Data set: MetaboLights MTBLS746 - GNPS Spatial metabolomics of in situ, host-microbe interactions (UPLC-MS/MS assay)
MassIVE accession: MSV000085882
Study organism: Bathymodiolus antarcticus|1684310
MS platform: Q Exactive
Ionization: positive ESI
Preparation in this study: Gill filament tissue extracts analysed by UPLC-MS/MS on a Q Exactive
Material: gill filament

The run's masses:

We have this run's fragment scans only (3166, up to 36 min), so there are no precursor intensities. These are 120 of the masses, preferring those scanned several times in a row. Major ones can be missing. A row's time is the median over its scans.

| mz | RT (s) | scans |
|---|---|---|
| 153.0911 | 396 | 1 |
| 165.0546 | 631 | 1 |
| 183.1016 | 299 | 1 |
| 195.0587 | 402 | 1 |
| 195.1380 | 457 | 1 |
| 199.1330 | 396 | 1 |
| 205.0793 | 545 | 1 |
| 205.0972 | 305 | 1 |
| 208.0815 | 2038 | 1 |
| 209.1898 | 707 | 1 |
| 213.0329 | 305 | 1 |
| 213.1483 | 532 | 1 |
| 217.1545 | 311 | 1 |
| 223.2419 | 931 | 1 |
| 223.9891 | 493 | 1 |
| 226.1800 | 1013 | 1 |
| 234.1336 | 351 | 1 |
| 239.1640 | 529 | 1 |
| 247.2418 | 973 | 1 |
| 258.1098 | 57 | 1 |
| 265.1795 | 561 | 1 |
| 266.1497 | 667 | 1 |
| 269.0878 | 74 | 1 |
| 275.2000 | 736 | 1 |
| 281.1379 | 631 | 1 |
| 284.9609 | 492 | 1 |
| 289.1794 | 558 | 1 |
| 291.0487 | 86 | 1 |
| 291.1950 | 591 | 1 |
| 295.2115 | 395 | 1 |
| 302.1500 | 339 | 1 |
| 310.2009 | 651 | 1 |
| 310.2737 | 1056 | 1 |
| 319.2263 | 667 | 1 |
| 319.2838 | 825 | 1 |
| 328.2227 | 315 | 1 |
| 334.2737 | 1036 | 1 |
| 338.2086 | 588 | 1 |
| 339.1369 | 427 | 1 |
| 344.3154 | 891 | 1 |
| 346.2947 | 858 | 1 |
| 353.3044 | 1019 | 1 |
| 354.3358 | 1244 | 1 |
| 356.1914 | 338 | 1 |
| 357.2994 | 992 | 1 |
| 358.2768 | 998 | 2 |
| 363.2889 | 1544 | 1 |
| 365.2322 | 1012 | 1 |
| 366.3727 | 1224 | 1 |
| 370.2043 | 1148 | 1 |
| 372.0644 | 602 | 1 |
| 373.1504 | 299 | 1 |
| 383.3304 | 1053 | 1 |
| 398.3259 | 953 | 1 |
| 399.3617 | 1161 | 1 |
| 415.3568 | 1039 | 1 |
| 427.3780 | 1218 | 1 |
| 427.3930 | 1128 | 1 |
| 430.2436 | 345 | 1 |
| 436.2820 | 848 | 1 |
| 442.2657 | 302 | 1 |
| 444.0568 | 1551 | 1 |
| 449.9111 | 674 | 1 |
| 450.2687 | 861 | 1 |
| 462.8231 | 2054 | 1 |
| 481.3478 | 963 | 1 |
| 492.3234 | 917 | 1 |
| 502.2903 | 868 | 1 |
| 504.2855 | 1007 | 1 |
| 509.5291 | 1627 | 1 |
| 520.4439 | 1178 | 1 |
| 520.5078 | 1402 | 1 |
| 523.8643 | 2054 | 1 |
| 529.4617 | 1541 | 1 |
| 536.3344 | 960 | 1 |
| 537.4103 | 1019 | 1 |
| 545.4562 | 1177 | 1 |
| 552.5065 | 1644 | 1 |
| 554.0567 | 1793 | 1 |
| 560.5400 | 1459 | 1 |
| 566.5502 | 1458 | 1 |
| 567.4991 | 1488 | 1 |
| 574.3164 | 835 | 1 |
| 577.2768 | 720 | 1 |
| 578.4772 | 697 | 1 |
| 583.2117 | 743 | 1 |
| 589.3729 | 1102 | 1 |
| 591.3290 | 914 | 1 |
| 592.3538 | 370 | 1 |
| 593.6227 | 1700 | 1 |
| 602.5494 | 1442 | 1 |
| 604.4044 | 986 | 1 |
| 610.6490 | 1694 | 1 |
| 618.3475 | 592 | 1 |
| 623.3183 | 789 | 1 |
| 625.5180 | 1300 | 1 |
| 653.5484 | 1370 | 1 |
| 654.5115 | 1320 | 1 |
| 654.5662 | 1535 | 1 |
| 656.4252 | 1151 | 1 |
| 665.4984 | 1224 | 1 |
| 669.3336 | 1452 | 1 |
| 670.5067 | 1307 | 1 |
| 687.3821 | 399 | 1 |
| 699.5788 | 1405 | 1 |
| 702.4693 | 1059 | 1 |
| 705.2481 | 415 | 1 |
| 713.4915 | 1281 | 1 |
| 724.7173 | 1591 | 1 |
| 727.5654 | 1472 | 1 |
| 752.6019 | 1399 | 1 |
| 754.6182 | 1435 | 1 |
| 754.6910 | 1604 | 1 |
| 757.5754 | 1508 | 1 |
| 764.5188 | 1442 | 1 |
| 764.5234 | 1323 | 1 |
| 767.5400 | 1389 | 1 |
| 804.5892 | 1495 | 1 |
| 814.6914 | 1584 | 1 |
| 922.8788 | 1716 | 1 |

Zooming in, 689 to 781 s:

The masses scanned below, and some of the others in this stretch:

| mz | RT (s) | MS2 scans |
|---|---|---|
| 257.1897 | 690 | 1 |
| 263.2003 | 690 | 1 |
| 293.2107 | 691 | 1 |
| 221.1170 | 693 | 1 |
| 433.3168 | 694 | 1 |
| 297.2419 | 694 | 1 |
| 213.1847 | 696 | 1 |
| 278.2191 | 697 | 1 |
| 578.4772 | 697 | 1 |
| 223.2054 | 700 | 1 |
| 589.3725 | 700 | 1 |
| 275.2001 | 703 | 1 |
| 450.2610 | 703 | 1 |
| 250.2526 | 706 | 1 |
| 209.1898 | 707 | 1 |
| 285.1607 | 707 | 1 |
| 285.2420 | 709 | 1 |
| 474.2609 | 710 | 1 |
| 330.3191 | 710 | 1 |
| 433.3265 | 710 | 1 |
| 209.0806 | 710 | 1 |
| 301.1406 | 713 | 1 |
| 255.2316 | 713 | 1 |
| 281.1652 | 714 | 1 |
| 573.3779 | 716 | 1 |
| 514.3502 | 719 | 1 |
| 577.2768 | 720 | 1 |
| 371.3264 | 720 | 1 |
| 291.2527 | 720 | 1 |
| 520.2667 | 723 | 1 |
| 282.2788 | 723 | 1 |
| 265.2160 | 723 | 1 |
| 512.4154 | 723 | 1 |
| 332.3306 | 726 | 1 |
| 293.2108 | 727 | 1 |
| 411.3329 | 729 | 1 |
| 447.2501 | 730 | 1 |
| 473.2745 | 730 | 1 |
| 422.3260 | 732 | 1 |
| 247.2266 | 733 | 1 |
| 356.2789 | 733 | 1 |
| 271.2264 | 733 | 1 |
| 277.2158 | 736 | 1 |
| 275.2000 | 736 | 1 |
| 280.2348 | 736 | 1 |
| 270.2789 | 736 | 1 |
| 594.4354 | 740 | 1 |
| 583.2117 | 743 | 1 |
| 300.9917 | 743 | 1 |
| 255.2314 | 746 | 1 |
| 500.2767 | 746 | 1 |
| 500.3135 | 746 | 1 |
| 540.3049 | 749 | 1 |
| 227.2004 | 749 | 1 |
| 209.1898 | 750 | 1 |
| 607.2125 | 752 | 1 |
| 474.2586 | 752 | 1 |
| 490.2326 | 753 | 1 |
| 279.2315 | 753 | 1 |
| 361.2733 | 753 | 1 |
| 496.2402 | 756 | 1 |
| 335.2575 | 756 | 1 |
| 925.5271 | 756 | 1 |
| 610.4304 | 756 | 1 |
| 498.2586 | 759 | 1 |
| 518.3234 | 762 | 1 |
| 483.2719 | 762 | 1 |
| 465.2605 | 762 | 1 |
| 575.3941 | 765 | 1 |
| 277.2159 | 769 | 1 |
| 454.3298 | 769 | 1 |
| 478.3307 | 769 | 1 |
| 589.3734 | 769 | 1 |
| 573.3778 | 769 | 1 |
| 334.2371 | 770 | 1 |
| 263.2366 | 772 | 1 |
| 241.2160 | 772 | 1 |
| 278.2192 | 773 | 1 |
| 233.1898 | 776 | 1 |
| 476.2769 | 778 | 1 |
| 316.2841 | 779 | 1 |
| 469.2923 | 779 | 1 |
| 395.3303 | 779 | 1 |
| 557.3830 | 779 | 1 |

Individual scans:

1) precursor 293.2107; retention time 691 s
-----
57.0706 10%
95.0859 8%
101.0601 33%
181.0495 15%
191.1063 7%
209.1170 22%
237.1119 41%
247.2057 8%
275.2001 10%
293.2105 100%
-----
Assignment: Ion formula C18H29O3+; adduct and structure open. Confidence 0.95.
Annotated peaks:
293.2105 C18H29O3+ precursor
247.2057 C17H27O+ loss of CH2O2
209.1170 C12H17O3+ loss of C6H12
191.1063 C12H15O2+ loss of C6H14O
101.0601 C5H9O2+ loss of C13H20O
95.0859 C7H11+ loss of C11H18O3
57.0706 C4H9+

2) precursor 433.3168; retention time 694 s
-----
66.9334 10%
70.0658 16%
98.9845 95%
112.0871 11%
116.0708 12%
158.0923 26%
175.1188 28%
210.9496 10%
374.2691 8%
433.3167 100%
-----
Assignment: By mass alone: 158.0923 C6H12N3O2+, 116.0708 C5H10NO2+, 112.0871 C5H10N3+, 70.0658 C4H8N+. Often a marker: 70.0658 (proline immonium); isomers are possible. No formula scored well. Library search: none.

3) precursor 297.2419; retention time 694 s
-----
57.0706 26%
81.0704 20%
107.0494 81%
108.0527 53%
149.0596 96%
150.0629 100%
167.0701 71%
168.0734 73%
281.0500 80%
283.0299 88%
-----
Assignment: C18H33O3+; most likely C18H32O3 as [M+H]+. No structure assigned. Some main peaks are unassigned, so the spectrum may be mixed.

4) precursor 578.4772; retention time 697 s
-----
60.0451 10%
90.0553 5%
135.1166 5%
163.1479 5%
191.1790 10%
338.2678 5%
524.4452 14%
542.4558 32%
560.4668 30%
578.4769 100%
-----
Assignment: C35H64NO5+; most likely C35H63NO5 as [M+H]+. No structure assigned. Confidence 0.97.
Annotated peaks:
578.4769 C35H64NO5+ precursor
560.4668 C35H62NO4+ loss of H2O
191.1790 C14H23+
163.1479 C12H19+
135.1166 C10H15+
90.0553 C3H8NO2+
60.0451 C2H6NO+

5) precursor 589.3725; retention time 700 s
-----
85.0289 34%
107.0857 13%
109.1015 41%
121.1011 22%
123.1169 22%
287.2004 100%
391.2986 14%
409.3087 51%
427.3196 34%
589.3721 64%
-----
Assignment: By mass alone: 123.1169 C9H15+, 121.1011 C9H13+, 109.1015 C8H13+, 107.0857 C8H11+, 85.0289 C4H5O2+. No formula scored well. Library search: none.

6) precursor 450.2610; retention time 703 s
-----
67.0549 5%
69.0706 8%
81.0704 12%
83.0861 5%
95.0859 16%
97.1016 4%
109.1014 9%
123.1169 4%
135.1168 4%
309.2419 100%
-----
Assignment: LPE 16:2, C21H40NO7P, [M+H]+; lysophosphatidylethanolamine by its class-specific fragments.
Annotated peaks:
135.1168 C10H15+
109.1014 C8H13+
95.0859 C7H11+
83.0861 C6H11+
81.0704 C6H9+
69.0706 C5H9+
67.0549 C5H7+

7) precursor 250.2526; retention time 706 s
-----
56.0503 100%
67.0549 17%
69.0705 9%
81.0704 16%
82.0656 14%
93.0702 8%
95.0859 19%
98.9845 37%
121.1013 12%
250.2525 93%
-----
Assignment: C17H32N+; most likely C17H31N as [M+H]+. No structure assigned. Confidence 0.74.
Annotated peaks:
250.2525 C17H32N+ precursor
121.1013 C9H13+ loss of C8H19N
95.0859 C7H11+ loss of C10H21N
93.0702 C7H9+ loss of C10H23N
82.0656 C5H8N+ loss of C12H24
81.0704 C6H9+ loss of C11H23N
69.0705 C5H9+ loss of C12H23N
67.0549 C5H7+ loss of C12H25N
56.0503 C3H6N+ loss of C14H26

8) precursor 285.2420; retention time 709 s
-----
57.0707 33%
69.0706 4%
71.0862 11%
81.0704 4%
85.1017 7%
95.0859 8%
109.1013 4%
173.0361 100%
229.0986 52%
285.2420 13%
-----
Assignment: Ion formula C17H33O3+; adduct and structure open. Some main peaks are unassigned, so the spectrum may be mixed.

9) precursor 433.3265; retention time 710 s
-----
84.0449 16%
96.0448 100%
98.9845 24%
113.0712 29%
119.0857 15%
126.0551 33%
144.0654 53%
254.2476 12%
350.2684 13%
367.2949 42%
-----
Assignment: Best ion formula, uncertain: C22H45N2O6+. Confidence 0.84.
Annotated peaks:
254.2476 C16H32NO+ loss of C6H13NO5
144.0654 C6H10NO3+
126.0551 C6H8NO2+
119.0857 C9H11+
113.0712 C5H9N2O+
96.0448 C5H6NO+
84.0449 C4H6NO+

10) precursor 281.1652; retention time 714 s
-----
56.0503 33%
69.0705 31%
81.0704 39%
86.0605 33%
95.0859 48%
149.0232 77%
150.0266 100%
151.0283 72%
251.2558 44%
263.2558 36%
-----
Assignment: By mass alone: 95.0859 C7H11+, 86.0605 C4H8NO+, 81.0704 C6H9+, 69.0705 C5H9+. No formula scored well. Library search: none.

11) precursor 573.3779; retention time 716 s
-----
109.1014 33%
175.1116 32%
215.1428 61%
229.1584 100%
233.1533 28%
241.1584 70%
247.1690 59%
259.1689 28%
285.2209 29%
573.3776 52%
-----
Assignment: C34H53O7+; most likely C34H52O7 as [M+H]+. No structure assigned. Confidence 0.82.
Annotated peaks:
573.3776 C34H53O7+ precursor
259.1689 C17H23O2+
247.1690 C16H23O2+
241.1584 C17H21O+
233.1533 C15H21O2+
229.1584 C16H21O+
215.1428 C15H19O+
175.1116 C12H15O+
109.1014 C8H13+

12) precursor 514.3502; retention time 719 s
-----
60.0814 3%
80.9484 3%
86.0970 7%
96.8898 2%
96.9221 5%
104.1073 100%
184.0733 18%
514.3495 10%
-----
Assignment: By mass alone: 104.1073 C5H14NO+, 86.0970 C5H12N+. Often a marker: 104.1073 (choline); isomers are possible. Ranked ion formulas (unconfirmed): C24H53NO8P+ 0.25. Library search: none.

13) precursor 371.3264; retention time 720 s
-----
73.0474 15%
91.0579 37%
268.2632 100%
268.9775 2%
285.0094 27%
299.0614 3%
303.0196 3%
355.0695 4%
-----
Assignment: Reads as siloxane background ion. This scan alone may not settle the call. Confidence 0.93.

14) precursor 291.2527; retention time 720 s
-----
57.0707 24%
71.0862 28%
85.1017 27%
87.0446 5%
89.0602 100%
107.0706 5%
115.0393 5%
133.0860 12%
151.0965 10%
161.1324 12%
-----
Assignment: [M+H]+ of C16H34O4; a weak lead is 2-[2-(2-decoxyethoxy)ethoxy]ethanol, CCCCCCCCCCOCCOCCOCCO or something close to it. Confidence 0.66. Class: Organooxygen compounds.
Annotated peaks:
151.0965 C6H15O4+ loss of C10H20
107.0706 C4H11O3+ loss of C12H24O
87.0446 C4H7O2+
85.1017 C6H13+
71.0862 C5H11+
57.0707 C4H9+

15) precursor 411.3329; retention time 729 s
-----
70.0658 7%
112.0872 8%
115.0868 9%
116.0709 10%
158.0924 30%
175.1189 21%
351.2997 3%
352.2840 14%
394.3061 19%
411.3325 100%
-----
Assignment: Tentatively the lipid FA 16:1 amide of arginine (C22H42N4O3, [M+H]+). Confidence 0.65.
Annotated peaks:
411.3325 C22H43N4O3+ precursor
394.3061 C22H40N3O3+ loss of NH3
352.2840 C19H36N4O2+•
175.1189 C6H15N4O2+
158.0924 C6H12N3O2+
116.0709 C5H10NO2+
115.0868 C5H11N2O+
112.0872 C5H10N3+
70.0658 C4H8N+

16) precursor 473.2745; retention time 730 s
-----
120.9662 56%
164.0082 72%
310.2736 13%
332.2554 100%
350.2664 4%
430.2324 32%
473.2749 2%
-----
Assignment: Best ion formula, uncertain: C21H43N2NaO6P+.

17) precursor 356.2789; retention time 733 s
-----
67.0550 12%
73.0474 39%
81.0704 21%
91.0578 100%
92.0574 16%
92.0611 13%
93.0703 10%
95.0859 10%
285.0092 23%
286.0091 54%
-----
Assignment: C20H38NO4+; most likely C20H34O4 as [M+NH4]+. No structure assigned. Some main peaks are unassigned, so the spectrum may be mixed.

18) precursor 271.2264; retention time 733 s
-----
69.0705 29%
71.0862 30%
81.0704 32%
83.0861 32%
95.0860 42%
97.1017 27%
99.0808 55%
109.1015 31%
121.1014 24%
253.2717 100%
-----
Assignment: Ion formula C16H31O3+; adduct and structure open. Confidence 1.00.
Annotated peaks:
121.1014 C9H13+
109.1015 C8H13+ loss of C8H18O3
99.0808 C6H11O+ loss of C10H20O2
97.1017 C7H13+ loss of C9H18O3
95.0860 C7H11+ loss of C9H20O3
83.0861 C6H11+ loss of C10H20O3
81.0704 C6H9+ loss of C10H22O3
71.0862 C5H11+
69.0705 C5H9+

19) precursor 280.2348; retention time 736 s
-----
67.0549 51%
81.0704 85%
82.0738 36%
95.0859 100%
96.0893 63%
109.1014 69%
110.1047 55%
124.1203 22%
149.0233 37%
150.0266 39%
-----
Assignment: No formula scored well. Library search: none.

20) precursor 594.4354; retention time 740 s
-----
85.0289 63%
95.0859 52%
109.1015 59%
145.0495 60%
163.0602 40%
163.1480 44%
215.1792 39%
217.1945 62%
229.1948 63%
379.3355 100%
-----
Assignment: By mass alone: 163.1480 C12H19+, 163.0602 C6H11O5+, 109.1015 C8H13+, 95.0859 C7H11+, 85.0289 C4H5O2+. Often a marker: 163.0602 (hexose oxonium); isomers are possible. No formula scored well. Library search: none.

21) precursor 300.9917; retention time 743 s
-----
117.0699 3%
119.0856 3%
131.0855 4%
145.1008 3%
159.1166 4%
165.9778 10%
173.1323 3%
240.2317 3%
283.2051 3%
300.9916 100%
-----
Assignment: No formula scored well. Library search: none.

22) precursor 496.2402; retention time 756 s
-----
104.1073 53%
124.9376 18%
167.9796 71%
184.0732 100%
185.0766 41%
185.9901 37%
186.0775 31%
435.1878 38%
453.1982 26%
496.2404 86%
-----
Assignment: By mass alone: 104.1073 C5H14NO+. Often a marker: 104.1073 (choline); isomers are possible. No formula scored well. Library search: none.

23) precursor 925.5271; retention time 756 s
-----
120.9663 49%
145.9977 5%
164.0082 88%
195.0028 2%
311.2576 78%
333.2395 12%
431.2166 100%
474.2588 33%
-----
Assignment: Likely the lipid LPE 16:1 (C21H42NO7P, [2M+Na]+). Another ion of the same compound would help confirm this. Confidence 0.89.
Annotated peaks:
333.2395 C16H33N2O5+
164.0082 C2H8NNaO4P+
145.9977 C2H6NNaO3P+

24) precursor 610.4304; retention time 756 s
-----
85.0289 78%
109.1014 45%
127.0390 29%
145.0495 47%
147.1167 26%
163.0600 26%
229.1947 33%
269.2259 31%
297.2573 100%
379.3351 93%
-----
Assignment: Best ion formula, uncertain: C34H60NO8+. Confidence 0.55.
Ranked candidates for C34H56O8 [M+NH4]+:
CC(CCC(C)C1CCC2C3CC=C4CC(OC5OC(CO)C(O)C(O)C5O)CCC4(C)C3CCC12C)C(C)C(=O)O, p=0.15
CC(CCC1(O)OC2CC3C4CC=C5CC(C)CCC5(C)C4CCC3(C)C2C1C)COC1OC(CO)C(O)C(O)C1O, p=0.03
something else, p=0.82
Annotated peaks:
229.1947 C17H25+
163.0600 C6H11O5+
147.1167 C11H15+
145.0495 C6H9O4+
127.0390 C6H7O3+
109.1014 C8H13+
85.0289 C4H5O2+

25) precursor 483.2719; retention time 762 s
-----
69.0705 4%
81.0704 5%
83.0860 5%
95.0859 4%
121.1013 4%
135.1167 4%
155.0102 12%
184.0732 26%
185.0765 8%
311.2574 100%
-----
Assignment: Ion formula C22H44O9P+; adduct and structure open.

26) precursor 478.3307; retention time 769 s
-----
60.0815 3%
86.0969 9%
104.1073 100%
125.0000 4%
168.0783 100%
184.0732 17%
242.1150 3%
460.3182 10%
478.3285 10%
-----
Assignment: Likely the lipid LPC O-16:2 (C24H48NO6P, [M+H]+). Confidence 0.73.
Annotated peaks:
478.3285 C24H49NO6P+ precursor
460.3182 C24H47NO5P+ loss of H2O
184.0732 C5H15NO4P+
168.0783 C5H15NO3P+
125.0000 C2H6O4P+
104.1073 C5H14NO+
86.0969 C5H12N+

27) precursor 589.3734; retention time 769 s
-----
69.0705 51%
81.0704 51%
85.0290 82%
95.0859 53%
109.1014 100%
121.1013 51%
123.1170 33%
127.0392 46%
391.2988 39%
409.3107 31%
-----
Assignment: C34H53O8+; most likely C34H52O8 as [M+H]+. No structure assigned. Confidence 0.83.
Annotated peaks:
409.3107 C28H41O2+ loss of C6H12O6
127.0392 C6H7O3+
123.1170 C9H15+
121.1013 C9H13+
109.1014 C8H13+
95.0859 C7H11+
85.0290 C4H5O2+
81.0704 C6H9+
69.0705 C5H9+

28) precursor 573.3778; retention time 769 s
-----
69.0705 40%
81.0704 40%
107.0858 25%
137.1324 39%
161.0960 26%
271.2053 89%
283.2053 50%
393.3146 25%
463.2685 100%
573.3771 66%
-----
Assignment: C34H53O7+; most likely C34H52O7 as [M+H]+. No structure assigned. Confidence 0.90.
Annotated peaks:
573.3771 C34H53O7+ precursor
271.2053 C19H27O+
161.0960 C11H13O+
137.1324 C10H17+
107.0858 C8H11+
81.0704 C6H9+
69.0705 C5H9+

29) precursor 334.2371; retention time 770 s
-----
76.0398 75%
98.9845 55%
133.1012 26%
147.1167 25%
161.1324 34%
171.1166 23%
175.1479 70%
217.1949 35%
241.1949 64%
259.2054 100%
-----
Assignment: Tentatively the lipid FA 18:4 amide of glycine (C20H31NO3, [M+H]+). Confidence 0.51.
Annotated peaks:
259.2054 C18H27O+ loss of C2H5NO2
241.1949 C18H25+ loss of C2H7NO3
217.1949 C16H25+ loss of C4H7NO3
175.1479 C13H19+ loss of C7H13NO3
171.1166 C13H15+ loss of C7H17NO3
161.1324 C12H17+ loss of C8H15NO3
147.1167 C11H15+ loss of C9H17NO3
133.1012 C10H13+
76.0398 C2H6NO2+

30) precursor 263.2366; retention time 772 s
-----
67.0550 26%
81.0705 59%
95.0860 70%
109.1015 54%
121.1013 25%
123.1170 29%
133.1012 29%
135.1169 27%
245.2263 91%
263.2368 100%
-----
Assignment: Ion formula C18H31O+; adduct and structure open. Confidence 1.00. Class: Fatty Acyls.
Annotated peaks:
263.2368 C18H31O+ precursor
245.2263 C18H29+ loss of H2O
135.1169 C10H15+ loss of C8H16O
133.1012 C10H13+ loss of C8H18O
123.1170 C9H15+ loss of C9H16O
121.1013 C9H13+ loss of C9H18O
109.1015 C8H13+ loss of C10H18O
95.0860 C7H11+ loss of C11H20O
81.0705 C6H9+ loss of C12H22O
67.0550 C5H7+ loss of C13H24O

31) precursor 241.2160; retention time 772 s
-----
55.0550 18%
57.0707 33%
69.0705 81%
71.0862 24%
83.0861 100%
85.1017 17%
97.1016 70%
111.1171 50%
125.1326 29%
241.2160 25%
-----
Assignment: Ion formula C15H29O2+; adduct and structure open. Confidence 1.00.
Annotated peaks:
241.2160 C15H29O2+ precursor
125.1326 C9H17+ loss of C6H12O2
111.1171 C8H15+ loss of C7H14O2
97.1016 C7H13+ loss of C8H16O2
85.1017 C6H13+ loss of C9H16O2
83.0861 C6H11+ loss of C9H18O2
71.0862 C5H11+ loss of C10H18O2
69.0705 C5H9+ loss of C10H20O2
57.0707 C4H9+ loss of C11H20O2
55.0550 C4H7+ loss of C11H22O2

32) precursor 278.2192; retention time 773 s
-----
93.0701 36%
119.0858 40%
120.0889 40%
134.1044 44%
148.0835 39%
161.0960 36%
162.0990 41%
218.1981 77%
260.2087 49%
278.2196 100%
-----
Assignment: Ion formula C18H29O2+; adduct and structure open. The selected precursor is its M+1 isotope peak.

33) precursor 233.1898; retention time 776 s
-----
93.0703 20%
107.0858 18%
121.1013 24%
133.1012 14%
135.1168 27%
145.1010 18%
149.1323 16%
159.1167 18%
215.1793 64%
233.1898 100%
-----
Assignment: Ion formula C16H25O+; adduct and structure open. Confidence 1.00.
Annotated peaks:
233.1898 C16H25O+ precursor
215.1793 C16H23+ loss of H2O
159.1167 C12H15+ loss of C4H10O
149.1323 C11H17+ loss of C5H8O
145.1010 C11H13+ loss of C5H12O
135.1168 C10H15+ loss of C6H10O
133.1012 C10H13+ loss of C6H12O
121.1013 C9H13+ loss of C7H12O
107.0858 C8H11+ loss of C8H14O
93.0703 C7H9+ loss of C9H16O

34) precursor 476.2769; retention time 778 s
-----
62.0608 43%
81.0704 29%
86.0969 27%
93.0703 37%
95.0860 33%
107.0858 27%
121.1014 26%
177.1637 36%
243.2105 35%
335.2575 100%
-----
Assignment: Ion formula C23H43NO7P+; adduct and structure open. Confidence 1.00. Class: Glycerophospholipids.
Annotated peaks:
243.2105 C18H27+
177.1637 C13H21+
121.1014 C9H13+
107.0858 C8H11+
95.0860 C7H11+
93.0703 C7H9+
86.0969 C5H12N+
81.0704 C6H9+
62.0608 C2H8NO+

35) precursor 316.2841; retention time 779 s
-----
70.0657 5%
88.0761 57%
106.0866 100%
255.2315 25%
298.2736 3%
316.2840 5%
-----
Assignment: Likely N,N-bis(2-hydroxyethyl)tetradecanamide, CCCCCCCCCCCCCC(=O)N(CCO)CCO or a close isomer (C18H37NO3, [M+H]+). Confidence 0.73. Class: Fatty Acyls.
Annotated peaks:
316.2840 C18H38NO3+ precursor
255.2315 C16H31O2+ loss of C2H7NO
106.0866 C4H12NO2+
88.0761 C4H10NO+
70.0657 C4H8N+

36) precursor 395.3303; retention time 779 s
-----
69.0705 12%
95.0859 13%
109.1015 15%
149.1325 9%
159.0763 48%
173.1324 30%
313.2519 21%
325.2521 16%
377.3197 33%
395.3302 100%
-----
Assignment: Best ion formula, uncertain: C28H43O+. Confidence 0.80. Class: Steroids and steroid derivatives.
Ranked candidates for C28H42O [M+H]+:
ergosta-5,7,22,24(28)-tetraen-3beta-ol, C=C(C=CC(C)C1CCC2C3=CC=C4CC(O)CCC4(C)C3CCC21C)C(C)C, p=0.19
C=C1CCC(C)CC1=CC=C1CCCC2(C)C1CCC2C(C)C=CC(O)C1CC1, p=0.08
C=C1CCC(O)=CC1=CC=C1CCCC2(C)C1CCC2C(C)C=CC(C)C(C)C, p=0.06
something else, p=0.67
Annotated peaks:
395.3302 C28H43O+ precursor
173.1324 C13H17+
149.1325 C11H17+
109.1015 C8H13+
95.0859 C7H11+
69.0705 C5H9+

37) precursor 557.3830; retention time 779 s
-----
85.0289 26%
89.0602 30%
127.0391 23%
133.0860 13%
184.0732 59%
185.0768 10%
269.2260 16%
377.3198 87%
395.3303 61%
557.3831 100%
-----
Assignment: Neutral losses: C6H12O6 to 377.3198. By mass alone: 133.0860 C6H13O3+, 127.0391 C6H7O3+, 89.0602 C4H9O2+, 85.0289 C4H5O2+. Often a marker: 133.0860 (polyethylene glycol unit), 89.0602 (polyethylene glycol unit); isomers are possible. No formula scored well. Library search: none.

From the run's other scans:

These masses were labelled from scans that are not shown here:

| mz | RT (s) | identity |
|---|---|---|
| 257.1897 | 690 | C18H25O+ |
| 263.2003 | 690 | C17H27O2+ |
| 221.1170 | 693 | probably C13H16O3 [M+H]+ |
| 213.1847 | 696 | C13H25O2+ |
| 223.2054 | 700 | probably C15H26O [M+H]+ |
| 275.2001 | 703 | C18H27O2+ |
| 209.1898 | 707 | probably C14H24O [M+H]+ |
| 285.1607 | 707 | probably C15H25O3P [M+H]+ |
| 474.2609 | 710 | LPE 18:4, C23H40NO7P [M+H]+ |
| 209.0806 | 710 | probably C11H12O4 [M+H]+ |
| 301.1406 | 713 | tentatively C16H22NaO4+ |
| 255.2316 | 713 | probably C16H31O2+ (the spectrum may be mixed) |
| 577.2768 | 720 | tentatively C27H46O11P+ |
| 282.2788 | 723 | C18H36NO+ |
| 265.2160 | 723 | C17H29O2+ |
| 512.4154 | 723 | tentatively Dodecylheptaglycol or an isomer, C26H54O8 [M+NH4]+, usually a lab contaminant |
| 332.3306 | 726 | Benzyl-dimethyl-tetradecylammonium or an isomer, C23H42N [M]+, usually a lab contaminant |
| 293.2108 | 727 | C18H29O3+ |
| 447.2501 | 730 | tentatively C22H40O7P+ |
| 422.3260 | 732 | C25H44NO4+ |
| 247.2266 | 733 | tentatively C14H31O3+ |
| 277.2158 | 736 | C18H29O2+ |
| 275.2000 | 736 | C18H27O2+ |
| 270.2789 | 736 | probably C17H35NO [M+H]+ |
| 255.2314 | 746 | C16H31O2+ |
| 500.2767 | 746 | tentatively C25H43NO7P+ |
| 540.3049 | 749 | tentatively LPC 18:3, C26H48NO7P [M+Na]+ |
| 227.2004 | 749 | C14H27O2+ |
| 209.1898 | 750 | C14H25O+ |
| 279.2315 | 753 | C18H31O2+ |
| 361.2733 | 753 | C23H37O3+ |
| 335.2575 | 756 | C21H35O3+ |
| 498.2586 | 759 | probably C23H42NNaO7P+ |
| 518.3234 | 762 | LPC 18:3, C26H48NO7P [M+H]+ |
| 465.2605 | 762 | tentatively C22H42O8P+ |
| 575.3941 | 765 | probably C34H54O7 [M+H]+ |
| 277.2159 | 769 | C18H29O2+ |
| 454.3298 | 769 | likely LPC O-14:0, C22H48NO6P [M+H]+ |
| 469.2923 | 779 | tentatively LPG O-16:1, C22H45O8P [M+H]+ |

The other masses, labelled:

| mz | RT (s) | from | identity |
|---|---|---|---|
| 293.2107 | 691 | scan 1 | C18H29O3+ |
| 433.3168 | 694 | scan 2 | unlabelled |
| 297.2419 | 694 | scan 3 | probably C18H32O3 [M+H]+ (the spectrum may be mixed) |
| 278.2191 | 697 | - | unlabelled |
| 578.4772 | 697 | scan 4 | probably C35H63NO5 [M+H]+ |
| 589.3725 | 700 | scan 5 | unlabelled |
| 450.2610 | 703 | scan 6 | LPE 16:2, C21H40NO7P [M+H]+ |
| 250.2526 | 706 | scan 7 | probably C17H31N [M+H]+ |
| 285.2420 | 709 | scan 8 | probably C17H33O3+ (the spectrum may be mixed) |
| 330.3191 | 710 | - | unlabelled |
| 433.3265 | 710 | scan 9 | tentatively C22H45N2O6+ |
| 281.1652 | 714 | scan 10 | unlabelled |
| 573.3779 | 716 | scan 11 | probably C34H52O7 [M+H]+ |
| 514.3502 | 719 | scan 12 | unlabelled |
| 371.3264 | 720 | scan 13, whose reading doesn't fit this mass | unlabelled |
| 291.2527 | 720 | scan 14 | tentatively 2-[2-(2-decoxyethoxy)ethoxy]ethanol or an isomer, C16H34O4 [M+H]+, usually a lab contaminant |
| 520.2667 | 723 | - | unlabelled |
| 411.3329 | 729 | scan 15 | tentatively FA 16:1 amide of arginine, C22H42N4O3 [M+H]+ |
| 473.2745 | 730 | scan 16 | tentatively C21H43N2NaO6P+ |
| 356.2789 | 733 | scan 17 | probably C20H34O4 [M+NH4]+ (the spectrum may be mixed) |
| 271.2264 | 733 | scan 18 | C16H31O3+ |
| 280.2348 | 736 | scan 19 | unlabelled |
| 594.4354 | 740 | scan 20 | unlabelled |
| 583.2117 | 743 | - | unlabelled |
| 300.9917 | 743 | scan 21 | unlabelled |
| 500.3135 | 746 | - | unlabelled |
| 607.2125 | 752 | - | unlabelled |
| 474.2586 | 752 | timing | probably [M+Na]+ of the molecule that gives 925.5271 (likely LPE 16:1) |
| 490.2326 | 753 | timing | probably [M+K]+ of the molecule that gives 925.5271 (likely LPE 16:1) |
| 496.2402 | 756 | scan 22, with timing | probably [M+2Na-H]+ of the molecule that gives 925.5271 (likely LPE 16:1) |
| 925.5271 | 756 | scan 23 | likely LPE 16:1, C21H42NO7P [2M+Na]+ |
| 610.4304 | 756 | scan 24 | tentatively C34H60NO8+ |
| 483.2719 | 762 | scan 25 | probably C22H44O9P+ |
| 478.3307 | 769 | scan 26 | likely LPC O-16:2, C24H48NO6P [M+H]+ |
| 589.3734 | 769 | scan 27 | probably C34H52O8 [M+H]+ |
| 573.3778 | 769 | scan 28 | probably C34H52O7 [M+H]+ |
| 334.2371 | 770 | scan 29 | tentatively FA 18:4 amide of glycine, C20H31NO3 [M+H]+ |
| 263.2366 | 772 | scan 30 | C18H31O+ |
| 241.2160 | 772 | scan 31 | C15H29O2+ |
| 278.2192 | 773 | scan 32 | perhaps an isotope peak of C18H29O2+ |
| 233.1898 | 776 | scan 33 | C16H25O+ |
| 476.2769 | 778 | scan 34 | C23H43NO7P+ |
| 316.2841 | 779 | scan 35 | likely N,N-bis(2-hydroxyethyl)tetradecanamide or an isomer, C18H37NO3 [M+H]+, usually a lab contaminant |
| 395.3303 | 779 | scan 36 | tentatively C28H43O+ |
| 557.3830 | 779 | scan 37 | unlabelled |

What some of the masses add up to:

- At 756 s, 4 masses probably come from one molecule, likely LPE 16:1 (C21H42NO7P): 925.5271 [2M+Na]+, 474.2586 [M+Na]+, 490.2326 [M+K]+ and 496.2402 [M+2Na-H]+.